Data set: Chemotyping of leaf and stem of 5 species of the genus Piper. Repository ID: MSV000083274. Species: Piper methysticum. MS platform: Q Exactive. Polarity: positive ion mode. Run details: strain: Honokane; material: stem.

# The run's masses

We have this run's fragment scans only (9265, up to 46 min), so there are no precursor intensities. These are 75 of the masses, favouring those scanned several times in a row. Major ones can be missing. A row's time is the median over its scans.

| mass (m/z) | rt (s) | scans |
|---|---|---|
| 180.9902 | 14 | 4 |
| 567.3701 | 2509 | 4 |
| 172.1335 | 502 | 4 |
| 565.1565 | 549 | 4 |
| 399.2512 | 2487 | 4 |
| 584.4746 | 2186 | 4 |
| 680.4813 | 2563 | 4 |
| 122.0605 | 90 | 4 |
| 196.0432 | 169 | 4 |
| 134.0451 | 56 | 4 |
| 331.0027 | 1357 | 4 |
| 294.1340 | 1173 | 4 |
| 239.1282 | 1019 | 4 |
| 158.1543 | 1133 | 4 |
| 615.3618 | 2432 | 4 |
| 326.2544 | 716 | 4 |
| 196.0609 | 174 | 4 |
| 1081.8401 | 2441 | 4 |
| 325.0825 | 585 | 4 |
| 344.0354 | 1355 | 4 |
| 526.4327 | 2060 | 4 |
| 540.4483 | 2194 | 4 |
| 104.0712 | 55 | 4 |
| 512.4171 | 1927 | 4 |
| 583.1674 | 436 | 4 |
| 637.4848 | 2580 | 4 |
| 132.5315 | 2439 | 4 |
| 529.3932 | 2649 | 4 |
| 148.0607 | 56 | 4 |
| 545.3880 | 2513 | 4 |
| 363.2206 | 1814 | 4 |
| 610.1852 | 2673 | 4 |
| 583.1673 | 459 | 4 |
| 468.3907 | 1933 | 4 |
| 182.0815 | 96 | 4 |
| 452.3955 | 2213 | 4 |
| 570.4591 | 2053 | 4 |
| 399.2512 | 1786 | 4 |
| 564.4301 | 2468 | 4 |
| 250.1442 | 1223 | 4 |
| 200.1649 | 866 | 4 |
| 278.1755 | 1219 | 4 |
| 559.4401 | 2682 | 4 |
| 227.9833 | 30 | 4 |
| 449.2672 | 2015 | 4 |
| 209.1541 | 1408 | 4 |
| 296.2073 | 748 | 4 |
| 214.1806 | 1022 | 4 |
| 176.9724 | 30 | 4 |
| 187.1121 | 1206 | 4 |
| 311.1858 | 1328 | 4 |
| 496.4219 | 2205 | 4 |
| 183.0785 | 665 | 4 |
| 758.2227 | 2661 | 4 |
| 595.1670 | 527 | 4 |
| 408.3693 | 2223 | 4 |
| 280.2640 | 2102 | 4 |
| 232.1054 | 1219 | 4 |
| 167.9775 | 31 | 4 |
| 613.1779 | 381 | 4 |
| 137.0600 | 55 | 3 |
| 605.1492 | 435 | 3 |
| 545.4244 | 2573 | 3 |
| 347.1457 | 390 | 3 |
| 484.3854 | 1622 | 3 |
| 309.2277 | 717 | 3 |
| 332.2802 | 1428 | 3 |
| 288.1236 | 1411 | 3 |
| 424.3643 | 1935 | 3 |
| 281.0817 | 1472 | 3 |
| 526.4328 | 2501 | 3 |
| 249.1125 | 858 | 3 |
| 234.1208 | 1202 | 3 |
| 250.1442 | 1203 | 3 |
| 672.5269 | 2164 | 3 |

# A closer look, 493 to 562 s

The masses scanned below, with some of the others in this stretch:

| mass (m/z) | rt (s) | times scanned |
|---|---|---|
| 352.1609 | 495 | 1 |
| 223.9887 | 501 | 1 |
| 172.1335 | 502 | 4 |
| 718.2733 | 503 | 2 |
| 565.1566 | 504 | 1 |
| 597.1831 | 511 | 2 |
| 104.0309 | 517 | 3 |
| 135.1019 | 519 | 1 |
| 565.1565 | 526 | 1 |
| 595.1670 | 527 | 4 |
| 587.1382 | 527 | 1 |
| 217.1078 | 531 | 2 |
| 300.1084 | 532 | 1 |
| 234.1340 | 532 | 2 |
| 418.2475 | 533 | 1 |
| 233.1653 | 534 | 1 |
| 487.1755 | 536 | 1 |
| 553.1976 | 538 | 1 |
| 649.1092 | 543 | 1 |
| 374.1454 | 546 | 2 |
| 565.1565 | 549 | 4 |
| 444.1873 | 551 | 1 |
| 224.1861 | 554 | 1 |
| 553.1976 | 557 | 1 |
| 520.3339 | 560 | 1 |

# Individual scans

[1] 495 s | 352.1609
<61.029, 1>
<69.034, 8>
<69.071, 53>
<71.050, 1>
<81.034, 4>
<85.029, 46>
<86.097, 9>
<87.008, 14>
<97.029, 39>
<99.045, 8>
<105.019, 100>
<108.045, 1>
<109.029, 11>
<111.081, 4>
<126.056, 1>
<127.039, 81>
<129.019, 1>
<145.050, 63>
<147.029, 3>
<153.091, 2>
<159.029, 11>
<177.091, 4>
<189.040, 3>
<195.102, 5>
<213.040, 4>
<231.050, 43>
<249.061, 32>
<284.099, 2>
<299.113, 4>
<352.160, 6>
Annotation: Ion C14H26NO9+, likely [M+NH4]+ of C14H22O9; structure open.
Ranked candidates for C14H22O9 [M+NH4]+:
  CC(C)=CCOC1OC(COC(=O)CC(=O)O)C(O)C(O)C1O (in silico), p=0.10
  C=CC(C)(C)OC1OC(COC(=O)CC(=O)O)C(O)C(O)C1O (in silico), p=0.04
  other, p=0.86
Peak assignments:
  69.034 C4H5O+
  69.071 C5H9+
  85.029 C4H5O2+
  87.008 C3H3O3+
  97.029 C5H5O2+
  99.045 C5H7O2+
  105.019 C3H5O4+
  109.029 C6H5O2+
  127.039 C6H7O3+
  145.050 C6H9O4+
  159.029 C6H7O5+
  177.091 C11H13O2+
  195.102 C11H15O3+
  249.061 C9H13O8+
  299.113 C14H19O7+ (2 H2O + NH3 lost)
  352.160 precursor

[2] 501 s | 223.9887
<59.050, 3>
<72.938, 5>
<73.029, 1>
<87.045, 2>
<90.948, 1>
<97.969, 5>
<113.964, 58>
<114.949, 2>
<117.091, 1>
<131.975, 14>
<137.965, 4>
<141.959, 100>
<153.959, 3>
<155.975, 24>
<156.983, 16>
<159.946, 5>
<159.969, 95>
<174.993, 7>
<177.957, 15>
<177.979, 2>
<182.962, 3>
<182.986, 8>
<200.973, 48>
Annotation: Likely inorganic or metal-containing ion.

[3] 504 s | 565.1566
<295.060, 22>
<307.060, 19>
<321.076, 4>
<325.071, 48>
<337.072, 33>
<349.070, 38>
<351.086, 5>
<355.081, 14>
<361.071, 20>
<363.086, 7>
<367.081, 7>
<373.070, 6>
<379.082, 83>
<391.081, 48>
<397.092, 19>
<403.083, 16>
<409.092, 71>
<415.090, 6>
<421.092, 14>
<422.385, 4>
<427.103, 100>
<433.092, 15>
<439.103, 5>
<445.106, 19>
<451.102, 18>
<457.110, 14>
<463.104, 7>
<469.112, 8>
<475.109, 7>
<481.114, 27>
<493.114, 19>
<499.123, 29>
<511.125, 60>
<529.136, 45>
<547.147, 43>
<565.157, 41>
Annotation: Putatively Isoschaftoside (C26H28O14, [M+H]+): O=c1cc(-c2ccc(O)cc2)oc2c(C3OC(CO)C(O)C(O)C3O)c(O)c(C3OCC(O)C(O)C3O)c(O)c12 The isomer Schaftoside (O=c1cc(-c2ccc(O)cc2)oc2c(C3OCC(O)C(O)C3O)c(O)c(C3OC(CO)C(O)C(O)C3O)c(O)c12) fits about as well.
Peak assignments:
  295.060 C17H11O5+
  307.060 C18H11O5+
  325.071 C18H13O6+
  337.072 C19H13O6+
  355.081 C19H15O7+
  397.092 C21H17O8+
  403.083 C23H15O7+
  421.092 C23H17O8+
  427.103 C22H19O9+
  433.092 C24H17O8+
  439.103 C23H19O9+
  451.102 C24H19O9+
  463.104 C25H19O9+
  475.109 C19H23O14+ (C7H6 lost)
  481.114 C25H21O10+
  493.114 C26H21O10+
  499.123 C25H23O11+
  511.125 C26H23O11+ (3 H2O lost)
  529.136 C26H25O12+ (2 H2O lost)
  565.157 precursor

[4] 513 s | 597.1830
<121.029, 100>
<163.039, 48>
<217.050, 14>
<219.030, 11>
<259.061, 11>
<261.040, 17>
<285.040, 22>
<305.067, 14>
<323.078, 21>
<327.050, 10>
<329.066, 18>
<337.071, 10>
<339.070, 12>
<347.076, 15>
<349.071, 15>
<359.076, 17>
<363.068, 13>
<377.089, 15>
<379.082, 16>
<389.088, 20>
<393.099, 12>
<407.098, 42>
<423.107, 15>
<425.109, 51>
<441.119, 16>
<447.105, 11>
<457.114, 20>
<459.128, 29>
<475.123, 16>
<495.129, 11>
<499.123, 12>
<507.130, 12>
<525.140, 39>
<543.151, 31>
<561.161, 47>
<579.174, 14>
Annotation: Ion C27H33O15+, likely [M+H]+ of C27H32O15; structure open.
Peak assignments:
  121.029 C7H5O2+
  163.039 C9H7O3+
  217.050 C12H9O4+
  219.030 C11H7O5+
  259.061 C14H11O5+
  261.040 C13H9O6+
  285.040 C15H9O6+
  305.067 C15H13O7+
  327.050 C17H11O7+
  329.066 C17H13O7+
  347.076 C17H15O8+
  389.088 C19H17O9+
  407.098 C19H19O10+
  425.109 C19H21O11+
  459.128 C23H23O10+
  475.123 C23H23O11+
  495.129 C26H23O10+
  507.130 C27H23O10+
  525.140 C27H25O11+
  543.151 C27H27O12+ (3 H2O lost)
  561.161 C27H29O13+ (2 H2O lost)

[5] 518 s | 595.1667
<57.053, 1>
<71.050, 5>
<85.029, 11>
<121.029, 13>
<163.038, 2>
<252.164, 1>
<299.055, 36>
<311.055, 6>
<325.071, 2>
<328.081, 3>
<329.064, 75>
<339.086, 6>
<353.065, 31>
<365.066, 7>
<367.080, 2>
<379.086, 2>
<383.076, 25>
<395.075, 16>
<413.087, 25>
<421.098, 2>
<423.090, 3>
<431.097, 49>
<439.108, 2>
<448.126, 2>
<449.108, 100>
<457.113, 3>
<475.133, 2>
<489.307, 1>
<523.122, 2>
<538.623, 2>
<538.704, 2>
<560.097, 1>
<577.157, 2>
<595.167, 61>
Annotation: Ion formula C27H31O15+; adduct and structure open.
Peak assignments:
  71.050 C4H7O+
  85.029 C4H5O2+
  121.029 C7H5O2+
  299.055 C16H11O6+
  339.086 C19H15O6+
  353.065 C19H13O7+
  383.076 C20H15O8+
  413.087 C21H17O9+
  431.097 C21H19O10+
  449.108 C21H21O11+
  595.167 precursor

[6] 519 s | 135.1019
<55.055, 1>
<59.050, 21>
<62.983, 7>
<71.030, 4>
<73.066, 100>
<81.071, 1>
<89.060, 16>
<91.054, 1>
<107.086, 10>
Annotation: [M+H]+ of C6H14O3; a weak lead is 2-(2-Ethoxyethoxy)ethanol, CCOCCOCCO or something close to it.
Ranked candidates for C6H14O3 [M+H]+:
  2-(2-Ethoxyethoxy)ethanol, CCOCCOCCO, p=0.47
  other, p=0.53
Peak assignments:
  59.050 C3H7O+ (C3H8O2 lost)
  73.066 C4H9O+ (C2H6O2 lost)
  89.060 C4H9O2+ (C2H6O lost)

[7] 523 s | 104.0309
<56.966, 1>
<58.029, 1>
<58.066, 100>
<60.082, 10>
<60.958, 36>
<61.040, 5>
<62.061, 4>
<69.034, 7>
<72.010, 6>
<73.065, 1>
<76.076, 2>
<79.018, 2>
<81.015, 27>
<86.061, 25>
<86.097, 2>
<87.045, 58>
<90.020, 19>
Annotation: No confident match or formula.

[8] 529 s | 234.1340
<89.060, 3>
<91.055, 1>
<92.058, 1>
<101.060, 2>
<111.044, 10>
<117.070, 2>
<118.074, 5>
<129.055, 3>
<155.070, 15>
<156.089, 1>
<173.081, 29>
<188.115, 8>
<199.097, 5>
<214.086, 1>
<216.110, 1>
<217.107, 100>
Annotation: Ion formula C10H20NO5+; adduct and structure open.
Peak assignments:
  111.044 C6H7O2+
  155.070 C8H11O3+
  173.081 C8H13O4+ (C2H7NO lost)
  199.097 C10H15O4+ (H2O + NH3 lost)
  217.107 C10H17O5+ (NH3 lost)

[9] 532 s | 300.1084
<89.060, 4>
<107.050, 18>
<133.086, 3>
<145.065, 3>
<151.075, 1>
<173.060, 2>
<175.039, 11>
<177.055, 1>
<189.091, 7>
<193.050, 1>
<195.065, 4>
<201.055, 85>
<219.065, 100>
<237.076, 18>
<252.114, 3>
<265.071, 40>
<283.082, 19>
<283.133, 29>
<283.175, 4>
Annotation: Ion formula C13H18NO7+; adduct and structure open.
Peak assignments:
  89.060 C4H9O2+
  107.050 C7H7O+
  175.039 C10H7O3+
  189.091 C12H13O2+
  201.055 C12H9O3+
  219.065 C12H11O4+
  237.076 C12H13O5+ (CH5NO2 lost)
  265.071 C13H13O6+ (H2O + NH3 lost)
  283.082 C13H15O7+ (NH3 lost)

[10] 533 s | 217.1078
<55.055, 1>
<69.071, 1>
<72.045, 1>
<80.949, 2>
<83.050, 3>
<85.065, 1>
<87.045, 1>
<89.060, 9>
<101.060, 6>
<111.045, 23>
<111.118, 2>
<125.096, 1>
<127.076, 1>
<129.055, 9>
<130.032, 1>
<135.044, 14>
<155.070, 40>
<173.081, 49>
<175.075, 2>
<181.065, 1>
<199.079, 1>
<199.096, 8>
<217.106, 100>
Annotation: Ion formula C10H17O5+; adduct and structure open.
Peak assignments:
  83.050 C5H7O+
  89.060 C4H9O2+
  101.060 C5H9O2+
  111.045 C6H7O2+
  129.055 C6H9O3+ (C4H8O2 lost)
  135.044 C8H7O2+
  155.070 C8H11O3+ (C2H6O2 lost)
  173.081 C8H13O4+ (C2H4O lost)
  199.096 C10H15O4+ (H2O lost)
  217.106 precursor

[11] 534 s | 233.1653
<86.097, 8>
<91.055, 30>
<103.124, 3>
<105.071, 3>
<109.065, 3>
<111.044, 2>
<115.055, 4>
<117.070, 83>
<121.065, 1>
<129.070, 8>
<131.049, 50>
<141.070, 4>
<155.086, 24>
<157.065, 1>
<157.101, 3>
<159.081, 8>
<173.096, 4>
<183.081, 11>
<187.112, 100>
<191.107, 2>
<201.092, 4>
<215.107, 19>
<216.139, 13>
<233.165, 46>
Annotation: Ion C14H21N2O+, likely [M+H]+ of C14H20N2O; structure open.
Ranked candidates for C14H20N2O [M+H]+:
  N-(5-aminopentyl)-3-phenylprop-2-enamide, NCCCCCNC(=O)C=Cc1ccccc1 (in silico), p=0.15
  other, p=0.85
Peak assignments:
  86.097 C5H12N+
  91.055 C7H7+
  115.055 C9H7+
  117.070 C9H9+
  129.070 C10H9+
  131.049 C9H7O+
  155.086 C12H11+
  159.081 C11H11O+ (C3H10N2 lost)
  173.096 C12H13O+ (C2H8N2 lost)
  187.112 C13H15O+ (CH6N2 lost)
  216.139 C14H18NO+ (NH3 lost)
  233.165 precursor

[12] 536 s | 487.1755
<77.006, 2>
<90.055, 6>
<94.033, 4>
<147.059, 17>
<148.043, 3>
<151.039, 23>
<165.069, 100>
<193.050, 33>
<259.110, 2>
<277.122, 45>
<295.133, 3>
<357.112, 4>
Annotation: Candidate ion formulas, none certain: C21H31N2O9S+, score 0.73. If C21H31N2O9S+: fragments: 193.050 C10H9O4+, 151.039 C8H7O3+, 147.059 C5H11N2OS+, 90.055 C3H8NO2+.

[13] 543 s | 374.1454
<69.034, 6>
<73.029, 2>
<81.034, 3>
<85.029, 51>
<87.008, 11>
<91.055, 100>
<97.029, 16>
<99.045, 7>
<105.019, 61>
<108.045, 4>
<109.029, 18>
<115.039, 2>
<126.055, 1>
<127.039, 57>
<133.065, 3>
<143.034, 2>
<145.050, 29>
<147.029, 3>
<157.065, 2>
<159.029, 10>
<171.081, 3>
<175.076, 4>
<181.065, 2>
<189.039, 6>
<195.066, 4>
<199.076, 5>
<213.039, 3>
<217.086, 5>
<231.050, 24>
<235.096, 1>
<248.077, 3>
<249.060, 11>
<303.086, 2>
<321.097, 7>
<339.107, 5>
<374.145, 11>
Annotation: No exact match. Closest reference: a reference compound, Cc1cc(OC2OC(COC(=O)CC(=O)O)C(O)C(O)C2O)c(C(C)C)cc1O ([M+NH4]+ 432.1864), shifted by -58.0419 (-C3H6O). Likely C16H20O9, observed as [M+NH4]+. The scaffold is a hypothesis.
Peak assignments:
  69.034 C4H5O+
  73.029 C3H5O2+
  81.034 C5H5O+
  85.029 C4H5O2+
  87.008 C3H3O3+
  91.055 C7H7+
  97.029 C5H5O2+
  99.045 C5H7O2+
  105.019 C3H5O4+
  108.045 C6H6NO+
  109.029 C6H5O2+
  115.039 C5H7O3+
  126.055 C6H8NO2+
  127.039 C6H7O3+
  133.065 C9H9O+
  145.050 C6H9O4+
  147.029 C5H7O5+
  159.029 C6H7O5+
  189.039 C7H9O6+
  213.039 C9H9O6+
  231.050 C9H11O7+
  374.145 precursor

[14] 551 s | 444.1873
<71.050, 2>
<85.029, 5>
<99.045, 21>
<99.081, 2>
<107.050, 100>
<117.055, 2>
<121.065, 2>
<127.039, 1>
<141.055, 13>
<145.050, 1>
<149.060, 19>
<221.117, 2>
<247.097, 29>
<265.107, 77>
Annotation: Ion C20H30NO10+, likely [M+NH4]+ of C20H26O10; structure open.
Peak assignments:
  85.029 C4H5O2+
  99.045 C5H7O2+
  107.050 C7H7O+
  141.055 C7H9O3+
  149.060 C9H9O2+
  247.097 C14H15O4+
  265.107 C14H17O5+

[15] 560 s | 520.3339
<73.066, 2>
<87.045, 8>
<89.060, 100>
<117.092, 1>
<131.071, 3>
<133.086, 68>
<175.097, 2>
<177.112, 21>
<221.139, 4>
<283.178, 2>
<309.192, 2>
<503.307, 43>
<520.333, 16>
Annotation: undecaethylene glycol, C22H46O12, [M+NH4]+, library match (level 2). SMILES C(COCCO)OCCOCCOCCOCCOCCOCCOCCOCCOCCO.
Peak assignments:
  73.066 C4H9O+
  87.045 C4H7O2+
  89.060 C4H9O2+ (*CCOCCO)
  131.071 C6H11O3+
  133.086 C6H13O3+ (*CCOCCOCCO)
  175.097 C8H15O4+
  177.112 C8H17O4+ (*CCOCCOCCOCCO)
  221.139 C10H21O5+ (*CCOCCOCCOCCOCCO)
  503.307 C22H47O12+ (NH3 lost)
  520.333 precursor

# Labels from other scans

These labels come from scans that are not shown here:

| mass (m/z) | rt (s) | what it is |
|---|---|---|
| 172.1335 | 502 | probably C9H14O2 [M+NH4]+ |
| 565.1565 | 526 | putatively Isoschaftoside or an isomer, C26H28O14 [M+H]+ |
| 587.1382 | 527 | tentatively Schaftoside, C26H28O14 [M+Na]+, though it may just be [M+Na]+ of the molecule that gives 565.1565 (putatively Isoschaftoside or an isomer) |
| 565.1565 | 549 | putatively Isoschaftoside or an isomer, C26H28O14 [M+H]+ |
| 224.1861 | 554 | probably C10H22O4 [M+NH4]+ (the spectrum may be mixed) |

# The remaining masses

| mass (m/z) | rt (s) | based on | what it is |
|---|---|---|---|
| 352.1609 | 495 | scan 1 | probably C14H22O9 [M+NH4]+ |
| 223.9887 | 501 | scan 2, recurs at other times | probably an inorganic or metal-containing ion (perhaps background, or a peak's tail) |
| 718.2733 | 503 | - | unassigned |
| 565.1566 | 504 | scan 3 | putatively Isoschaftoside or an isomer, C26H28O14 [M+H]+ |
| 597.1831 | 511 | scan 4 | probably C27H32O15 [M+H]+ |
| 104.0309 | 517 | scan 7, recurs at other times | unassigned (perhaps background, or a peak's tail) |
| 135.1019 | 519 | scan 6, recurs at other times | tentatively 2-(2-Ethoxyethoxy)ethanol or an isomer, C6H14O3 [M+H]+, usually a lab contaminant (perhaps background, or a peak's tail) |
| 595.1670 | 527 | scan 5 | C27H31O15+ |
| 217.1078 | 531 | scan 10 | C10H17O5+ |
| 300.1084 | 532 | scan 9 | C13H18NO7+ |
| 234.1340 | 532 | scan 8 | C10H20NO5+ |
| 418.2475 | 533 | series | likely an ethoxylated polymer, one of a series 44.026 Da apart in neutral mass |
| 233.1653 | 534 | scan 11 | probably C14H20N2O [M+H]+ |
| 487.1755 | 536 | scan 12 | unassigned |
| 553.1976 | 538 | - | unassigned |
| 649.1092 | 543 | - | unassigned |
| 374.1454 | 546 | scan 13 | probably C16H20O9 [M+NH4]+ |
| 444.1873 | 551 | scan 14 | probably C20H26O10 [M+NH4]+ |
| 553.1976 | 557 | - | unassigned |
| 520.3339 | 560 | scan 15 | putatively undecaethylene glycol, C22H46O12 [M+NH4]+, usually a lab contaminant |